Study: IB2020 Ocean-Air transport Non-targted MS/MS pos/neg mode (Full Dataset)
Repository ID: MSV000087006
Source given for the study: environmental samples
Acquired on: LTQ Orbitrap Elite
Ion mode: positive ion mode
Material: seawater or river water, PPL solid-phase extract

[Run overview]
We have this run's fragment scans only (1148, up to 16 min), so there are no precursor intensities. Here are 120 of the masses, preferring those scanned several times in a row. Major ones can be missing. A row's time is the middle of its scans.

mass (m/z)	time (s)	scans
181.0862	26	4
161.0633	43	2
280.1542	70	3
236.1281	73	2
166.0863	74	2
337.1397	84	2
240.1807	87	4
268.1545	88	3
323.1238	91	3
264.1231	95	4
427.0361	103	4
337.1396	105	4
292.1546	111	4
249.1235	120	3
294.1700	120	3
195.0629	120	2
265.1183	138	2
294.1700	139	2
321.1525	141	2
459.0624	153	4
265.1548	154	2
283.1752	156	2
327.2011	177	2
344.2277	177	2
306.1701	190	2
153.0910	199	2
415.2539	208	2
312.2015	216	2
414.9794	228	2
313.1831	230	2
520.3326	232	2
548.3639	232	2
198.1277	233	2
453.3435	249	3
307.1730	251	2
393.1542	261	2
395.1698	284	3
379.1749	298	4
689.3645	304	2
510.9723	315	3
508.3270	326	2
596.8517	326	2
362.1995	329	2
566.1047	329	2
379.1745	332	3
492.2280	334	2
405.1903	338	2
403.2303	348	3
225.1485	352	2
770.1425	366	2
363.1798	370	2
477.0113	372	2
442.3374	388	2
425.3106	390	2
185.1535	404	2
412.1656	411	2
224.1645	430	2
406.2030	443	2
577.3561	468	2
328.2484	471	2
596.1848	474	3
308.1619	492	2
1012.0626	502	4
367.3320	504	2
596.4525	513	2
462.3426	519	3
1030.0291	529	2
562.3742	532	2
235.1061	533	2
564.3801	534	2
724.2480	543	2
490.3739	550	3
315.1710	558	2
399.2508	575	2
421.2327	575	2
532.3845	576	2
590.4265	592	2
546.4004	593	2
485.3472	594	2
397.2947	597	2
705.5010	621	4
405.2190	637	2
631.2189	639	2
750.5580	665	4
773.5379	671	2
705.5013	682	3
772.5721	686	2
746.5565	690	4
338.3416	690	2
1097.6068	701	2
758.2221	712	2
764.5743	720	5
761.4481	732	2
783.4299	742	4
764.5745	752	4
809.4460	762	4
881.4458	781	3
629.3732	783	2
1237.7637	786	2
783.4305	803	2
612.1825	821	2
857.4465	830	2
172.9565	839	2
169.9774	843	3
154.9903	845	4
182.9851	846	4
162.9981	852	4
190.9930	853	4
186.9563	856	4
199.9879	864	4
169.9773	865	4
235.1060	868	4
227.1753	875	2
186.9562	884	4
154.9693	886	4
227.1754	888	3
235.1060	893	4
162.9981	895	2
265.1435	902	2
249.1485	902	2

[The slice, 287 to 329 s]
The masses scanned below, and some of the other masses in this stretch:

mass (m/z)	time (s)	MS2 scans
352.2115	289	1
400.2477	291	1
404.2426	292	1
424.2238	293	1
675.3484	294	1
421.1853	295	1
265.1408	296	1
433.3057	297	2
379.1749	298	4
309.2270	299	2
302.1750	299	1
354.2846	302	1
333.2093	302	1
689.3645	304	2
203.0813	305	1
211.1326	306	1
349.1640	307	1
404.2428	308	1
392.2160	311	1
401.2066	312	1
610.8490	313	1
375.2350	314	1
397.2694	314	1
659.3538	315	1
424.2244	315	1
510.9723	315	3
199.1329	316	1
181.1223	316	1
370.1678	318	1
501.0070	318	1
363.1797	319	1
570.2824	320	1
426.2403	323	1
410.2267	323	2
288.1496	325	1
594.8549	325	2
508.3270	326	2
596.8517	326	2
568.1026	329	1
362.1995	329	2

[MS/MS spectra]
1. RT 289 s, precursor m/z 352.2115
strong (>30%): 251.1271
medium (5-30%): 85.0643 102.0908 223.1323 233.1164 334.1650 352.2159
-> Ion formula C19H30NO5+; adduct and structure open.
Annotated peaks: 85.0643 = C5H9O+; 223.1323 = C13H19O3+ (C6H11NO2 lost); 233.1164 = C14H17O3+ (C5H13NO2 lost); 251.1271 = C14H19O4+ (C5H11NO lost)

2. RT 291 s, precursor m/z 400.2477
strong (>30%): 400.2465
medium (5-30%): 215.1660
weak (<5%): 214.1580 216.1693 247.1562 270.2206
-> Formula candidates: C24H34NO4+, score 0.78. If right, neutral C24H33NO4, [M+H]+. Under C24H34NO4+: assigned product ions: 270.2206 C19H28N+, 214.1580 C15H20N+.

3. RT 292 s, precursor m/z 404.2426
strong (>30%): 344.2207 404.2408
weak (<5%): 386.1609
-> Best ion formula, uncertain: C23H34NO5+.
Annotated peaks: 344.2207 = C21H30NO3+ (C2H4O2 lost); 404.2408 = C23H34NO5+ (precursor)

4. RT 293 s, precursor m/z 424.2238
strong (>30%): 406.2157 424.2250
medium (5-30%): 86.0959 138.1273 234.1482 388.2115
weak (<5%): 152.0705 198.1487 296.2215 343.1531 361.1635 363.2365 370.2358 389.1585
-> Best ion formula, uncertain: C23H35ClNO4+. A better scan would help confirm this.

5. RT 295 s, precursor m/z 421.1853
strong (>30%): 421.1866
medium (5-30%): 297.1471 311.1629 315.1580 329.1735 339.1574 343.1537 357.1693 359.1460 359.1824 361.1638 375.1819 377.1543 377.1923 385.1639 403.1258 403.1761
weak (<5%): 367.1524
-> Neutral losses: 3 H2O to 367.1524, C2H4O2 to 361.1638.

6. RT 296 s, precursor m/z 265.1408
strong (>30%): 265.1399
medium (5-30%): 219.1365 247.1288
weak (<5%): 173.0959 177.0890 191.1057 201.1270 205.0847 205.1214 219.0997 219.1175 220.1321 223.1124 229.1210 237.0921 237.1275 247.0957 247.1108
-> Best ion formula, uncertain: C13H22NaO4+. This spectrum alone may not be enough to confirm it.

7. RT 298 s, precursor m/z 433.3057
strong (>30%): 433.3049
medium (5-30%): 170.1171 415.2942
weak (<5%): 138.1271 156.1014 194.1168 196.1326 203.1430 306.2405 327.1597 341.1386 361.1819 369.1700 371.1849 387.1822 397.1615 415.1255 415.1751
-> Best ion formula, uncertain: C25H41N2O4+. A better scan would help confirm this.
Annotated peaks: 138.1271 = C9H16N+; 156.1014 = C8H14NO2+; 170.1171 = C9H16NO2+; 194.1168 = C11H16NO2+; 196.1326 = C11H18NO2+; 203.1430 = C14H19O+; 306.2405 = C19H32NO2+ (C6H9NO2 lost); 415.2942 = C25H39N2O3+ (H2O lost); 433.3049 = C25H41N2O4+ (precursor)

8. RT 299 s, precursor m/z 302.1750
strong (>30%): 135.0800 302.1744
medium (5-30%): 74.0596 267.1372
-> Tentatively 4-[2-[4-(3-amino-2-hydroxypropoxy)phenyl]propan-2-yl]phenol, CC(C)(c1ccc(O)cc1)c1ccc(OCC(O)CN)cc1 (C18H23NO3, [M+H]+). Class: Benzene and substituted derivatives.
Ranked candidates: 4-[2-[4-(3-amino-2-hydroxypropoxy)phenyl]propan-2-yl]phenol, CC(C)(c1ccc(O)cc1)c1ccc(OCC(O)CN)cc1 as [M+H]+ (0.60); 4-[2-[4-(oxiran-2-ylmethoxy)phenyl]propan-2-yl]phenol, CC(C)(c1ccc(O)cc1)c1ccc(OCC2CO2)cc1 as [M+NH4]+ (0.03); not listed (0.37)
Annotated peaks: 74.0596 = C3H8NO+; 135.0800 = C9H11O+ (C9H13NO2 lost); 267.1372 = C18H19O2+ (H2O + NH3 lost); 302.1744 = C18H24NO3+ (precursor)

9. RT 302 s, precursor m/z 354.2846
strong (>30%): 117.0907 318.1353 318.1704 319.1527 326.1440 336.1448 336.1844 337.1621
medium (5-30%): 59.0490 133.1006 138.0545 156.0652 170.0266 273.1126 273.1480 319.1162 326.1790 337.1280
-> Ion formula C17H40NO6+; adduct and structure open. A better scan would help confirm this.

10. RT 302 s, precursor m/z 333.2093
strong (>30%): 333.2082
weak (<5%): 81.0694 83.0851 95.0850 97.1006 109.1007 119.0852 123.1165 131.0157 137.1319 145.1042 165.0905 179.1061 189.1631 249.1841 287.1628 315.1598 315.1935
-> Formula candidates: C17H33O4S+, score 0.71. If right, neutral C17H32O4S, [M+H]+. Under C17H33O4S+: peaks explained: 249.1841 C16H25O2+, 189.1631 C14H21+, 179.1061 C11H15O2+, 165.0905 C10H13O2+, 145.1042 C8H17S+, 137.1319 C10H17+, 131.0157 C5H7O2S+, 123.1165 C9H15+, 119.0852 C9H11+, 109.1007 C8H13+, 97.1006 C7H13+, 95.0850 C7H11+, 83.0851 C6H11+, 81.0694 C6H9+.

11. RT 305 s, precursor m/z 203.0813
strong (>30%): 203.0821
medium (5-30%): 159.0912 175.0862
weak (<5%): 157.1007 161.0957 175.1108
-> Ion formula C11H11N2O2+; adduct and structure open.
Annotated peaks: 159.0912 = C10H11N2+ (CO2 lost); 175.0862 = C10H11N2O+ (CO lost); 203.0821 = C11H11N2O2+ (precursor)

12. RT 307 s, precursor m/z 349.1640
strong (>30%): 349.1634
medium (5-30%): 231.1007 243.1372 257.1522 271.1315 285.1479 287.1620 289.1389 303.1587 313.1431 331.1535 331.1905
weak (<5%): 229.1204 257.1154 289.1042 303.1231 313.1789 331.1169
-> Likely formula C19H24O6 ([M+H]+, ion C19H25O6+).
Annotated peaks: 229.1204 = C15H17O2+ (C4H8O4 lost); 231.1007 = C14H15O3+ (C5H10O3 lost); 243.1372 = C16H19O2+ (C3H6O4 lost); 257.1154 = C16H17O3+ (C3H8O3 lost); 257.1522 = C17H21O2+ (C2H4O4 lost); 271.1315 = C17H19O3+ (C2H6O3 lost); 285.1479 = C18H21O3+ (CH2O2 + H2O lost); 287.1620 = C18H23O3+ (CH2O3 lost); 303.1587 = C18H23O4+ (CH2O2 lost); 313.1431 = C19H21O4+ (2 H2O lost); 331.1535 = C19H23O5+ (H2O lost); 349.1634 = C19H25O6+ (precursor)

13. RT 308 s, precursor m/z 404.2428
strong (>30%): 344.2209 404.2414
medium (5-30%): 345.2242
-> Best ion formula, uncertain: C23H34NO5+.
Annotated peaks: 344.2209 = C21H30NO3+ (C2H4O2 lost); 404.2414 = C23H34NO5+ (precursor)

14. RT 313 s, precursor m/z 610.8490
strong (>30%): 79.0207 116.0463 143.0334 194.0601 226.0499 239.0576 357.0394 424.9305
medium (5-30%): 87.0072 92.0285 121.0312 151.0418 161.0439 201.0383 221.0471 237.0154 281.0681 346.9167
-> Fragments with one fitting formula: 161.0439 C6H9O5+, 143.0334 C6H7O4+, 87.0072 C3H3O3+.

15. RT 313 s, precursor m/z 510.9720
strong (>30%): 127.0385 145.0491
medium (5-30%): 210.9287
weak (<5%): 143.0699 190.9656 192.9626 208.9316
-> Fragments with one fitting formula: 145.0491 C6H9O4+, 127.0385 C6H7O3+.

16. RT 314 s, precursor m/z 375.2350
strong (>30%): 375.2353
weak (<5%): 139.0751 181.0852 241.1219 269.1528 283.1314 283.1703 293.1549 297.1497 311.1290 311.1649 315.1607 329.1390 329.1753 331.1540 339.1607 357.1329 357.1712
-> Probably not a sample metabolite as such: calcium adduct ion, CaC17H39N2O2S+.

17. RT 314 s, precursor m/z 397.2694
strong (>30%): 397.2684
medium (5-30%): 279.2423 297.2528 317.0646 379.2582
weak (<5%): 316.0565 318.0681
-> Best ion formula, uncertain: C21H37N2O5+.
Annotated peaks: 279.2423 = C17H31N2O+ (C4H6O4 lost); 297.2528 = C17H33N2O2+ (C4H4O3 lost); 379.2582 = C21H35N2O4+ (H2O lost); 397.2684 = C21H37N2O5+ (precursor)

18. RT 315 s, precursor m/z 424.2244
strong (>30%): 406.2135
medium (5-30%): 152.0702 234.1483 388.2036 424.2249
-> Likely formula C23H34ClNO4 ([M+H]+, ion C23H35ClNO4+).
Annotated peaks: 152.0702 = C8H10NO2+; 234.1483 = C14H20NO2+ (C9H15ClO2 lost); 406.2135 = C23H33ClNO3+ (H2O lost); 424.2249 = C23H35ClNO4+ (precursor)

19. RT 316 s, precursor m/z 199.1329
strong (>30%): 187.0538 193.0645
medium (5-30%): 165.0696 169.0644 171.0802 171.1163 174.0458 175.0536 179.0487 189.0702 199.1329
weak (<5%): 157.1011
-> Ion formula C11H19O3+; adduct and structure open. Another ion of the same compound would help confirm this.

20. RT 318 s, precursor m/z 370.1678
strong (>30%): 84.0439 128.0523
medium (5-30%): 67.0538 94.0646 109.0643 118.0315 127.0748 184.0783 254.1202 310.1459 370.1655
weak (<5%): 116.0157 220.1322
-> Likely formula C18H27NO5S ([M+H]+, ion C18H28NO5S+).
Annotated peaks: 67.0538 = C5H7+; 84.0439 = C4H6NO+; 94.0646 = C6H8N+; 109.0643 = C7H9O+; 116.0157 = C4H6NOS+; 118.0315 = C4H8NOS+; 127.0748 = C7H11O2+; 128.0523 = C6H10NS+; 184.0783 = C9H14NOS+ (C9H14O4 lost); 220.1322 = C13H18NO2+ (C5H10O3S lost); 254.1202 = C13H20NO2S+ (C5H8O3 lost); 310.1459 = C16H24NO3S+ (C2H4O2 lost); 370.1655 = C18H28NO5S+ (precursor)

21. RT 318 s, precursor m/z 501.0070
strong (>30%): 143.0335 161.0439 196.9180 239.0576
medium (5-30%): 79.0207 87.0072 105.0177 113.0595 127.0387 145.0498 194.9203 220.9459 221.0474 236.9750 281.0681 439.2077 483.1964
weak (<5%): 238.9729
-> Fragments with one fitting formula: 161.0439 C6H9O5+, 145.0498 C7H5N4+, 143.0335 C6H7O4+, 127.0387 C6H7O3+, 113.0595 C6H9O2+, 105.0177 C3H5O4+, 87.0072 C3H3O3+.

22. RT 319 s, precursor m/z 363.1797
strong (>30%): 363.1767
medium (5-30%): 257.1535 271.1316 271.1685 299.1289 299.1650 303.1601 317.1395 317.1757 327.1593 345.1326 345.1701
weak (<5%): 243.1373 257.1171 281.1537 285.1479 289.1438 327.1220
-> Ion formula C20H27O6+; adduct and structure open. A better scan would help confirm this.

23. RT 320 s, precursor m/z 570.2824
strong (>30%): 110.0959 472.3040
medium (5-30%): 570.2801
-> Formula candidates: C30H45KNO7+, score 0.09. Neutral losses: H3PO4 to 472.3040. Fragments with one fitting formula: 110.0959 C7H12N+.

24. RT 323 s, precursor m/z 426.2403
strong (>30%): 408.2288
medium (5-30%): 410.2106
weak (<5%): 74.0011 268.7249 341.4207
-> Tentatively CC(=CCC1CCCC2(CCCC2C(C)C=CC(O)C=C(Cl)CCO)N1)C(=O)O (C23H36ClNO4, [M+H]+).
Ranked candidates for C23H36ClNO4 [M+H]+: CC(=CCC1CCCC2(CCCC2C(C)C=CC(O)C=C(Cl)CCO)N1)C(=O)O (0.66); not listed (0.34)
Annotated peaks: 408.2288 = C23H35ClNO3+ (H2O lost)

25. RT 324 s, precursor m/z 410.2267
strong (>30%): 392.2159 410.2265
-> Formula candidates: C16H38NNaO7P+, score 0.76.

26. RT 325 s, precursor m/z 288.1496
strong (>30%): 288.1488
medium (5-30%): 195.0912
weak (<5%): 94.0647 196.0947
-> Tentatively Triphenylguanidine, c1ccc(N=C(Nc2ccccc2)Nc2ccccc2)cc1 (C19H17N3, [M+H]+).
Ranked candidates for C19H17N3 [M+H]+: Triphenylguanidine, c1ccc(N=C(Nc2ccccc2)Nc2ccccc2)cc1 (0.65); not listed (0.35)
Annotated peaks: 94.0647 = C6H8N+ (C13H10N2 lost); 195.0912 = C13H11N2+ (C6H7N lost); 288.1488 = C19H18N3+ (precursor)

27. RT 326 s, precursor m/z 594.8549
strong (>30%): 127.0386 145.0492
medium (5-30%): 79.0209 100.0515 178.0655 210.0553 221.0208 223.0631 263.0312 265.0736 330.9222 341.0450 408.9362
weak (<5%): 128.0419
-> Fragments with one fitting formula: 145.0492 C6H9O4+, 127.0386 C6H7O3+.

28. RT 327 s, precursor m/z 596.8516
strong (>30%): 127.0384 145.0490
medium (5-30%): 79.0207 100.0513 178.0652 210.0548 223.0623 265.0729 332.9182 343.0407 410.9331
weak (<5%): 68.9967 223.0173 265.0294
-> Fragments with one fitting formula: 145.0490 C6H9O4+, 127.0384 C6H7O3+.

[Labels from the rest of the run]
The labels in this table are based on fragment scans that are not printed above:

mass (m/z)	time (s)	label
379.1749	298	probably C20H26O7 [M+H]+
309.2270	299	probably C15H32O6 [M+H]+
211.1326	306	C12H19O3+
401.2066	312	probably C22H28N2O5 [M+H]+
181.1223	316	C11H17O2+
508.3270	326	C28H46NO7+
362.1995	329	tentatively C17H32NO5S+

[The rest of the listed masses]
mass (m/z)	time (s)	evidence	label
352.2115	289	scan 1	C19H30NO5+
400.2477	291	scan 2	unlabelled
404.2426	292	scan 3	tentatively C23H34NO5+
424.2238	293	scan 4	tentatively C23H35ClNO4+
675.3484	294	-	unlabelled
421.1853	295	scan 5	unlabelled
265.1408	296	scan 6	tentatively C13H22NaO4+
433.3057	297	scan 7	tentatively C25H41N2O4+
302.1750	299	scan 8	tentatively 4-[2-[4-(3-amino-2-hydroxypropoxy)phenyl]propan-2-yl]phenol, C18H23NO3 [M+H]+, usually a lab contaminant
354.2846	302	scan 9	probably C17H40NO6+
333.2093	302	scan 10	unlabelled
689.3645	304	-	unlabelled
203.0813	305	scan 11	C11H11N2O2+
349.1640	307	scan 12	probably C19H24O6 [M+H]+
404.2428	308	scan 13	tentatively C23H34NO5+
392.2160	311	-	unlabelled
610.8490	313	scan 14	unlabelled
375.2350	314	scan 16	probably a calcium adduct ion
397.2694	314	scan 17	tentatively C21H37N2O5+
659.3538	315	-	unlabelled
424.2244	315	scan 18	probably C23H34ClNO4 [M+H]+
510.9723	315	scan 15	unlabelled
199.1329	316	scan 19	probably C11H19O3+
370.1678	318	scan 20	probably C18H27NO5S [M+H]+
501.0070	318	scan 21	unlabelled
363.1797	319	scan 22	probably C20H27O6+
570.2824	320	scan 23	unlabelled
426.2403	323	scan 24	tentatively CC(=CCC1CCCC2(CCCC2C(C)C=CC(O)C=C(Cl)CCO)N1)C(=O)O, C23H36ClNO4 [M+H]+
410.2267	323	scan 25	unlabelled
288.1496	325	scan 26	tentatively Triphenylguanidine, C19H17N3 [M+H]+, usually a lab contaminant
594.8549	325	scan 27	unlabelled
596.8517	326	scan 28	unlabelled
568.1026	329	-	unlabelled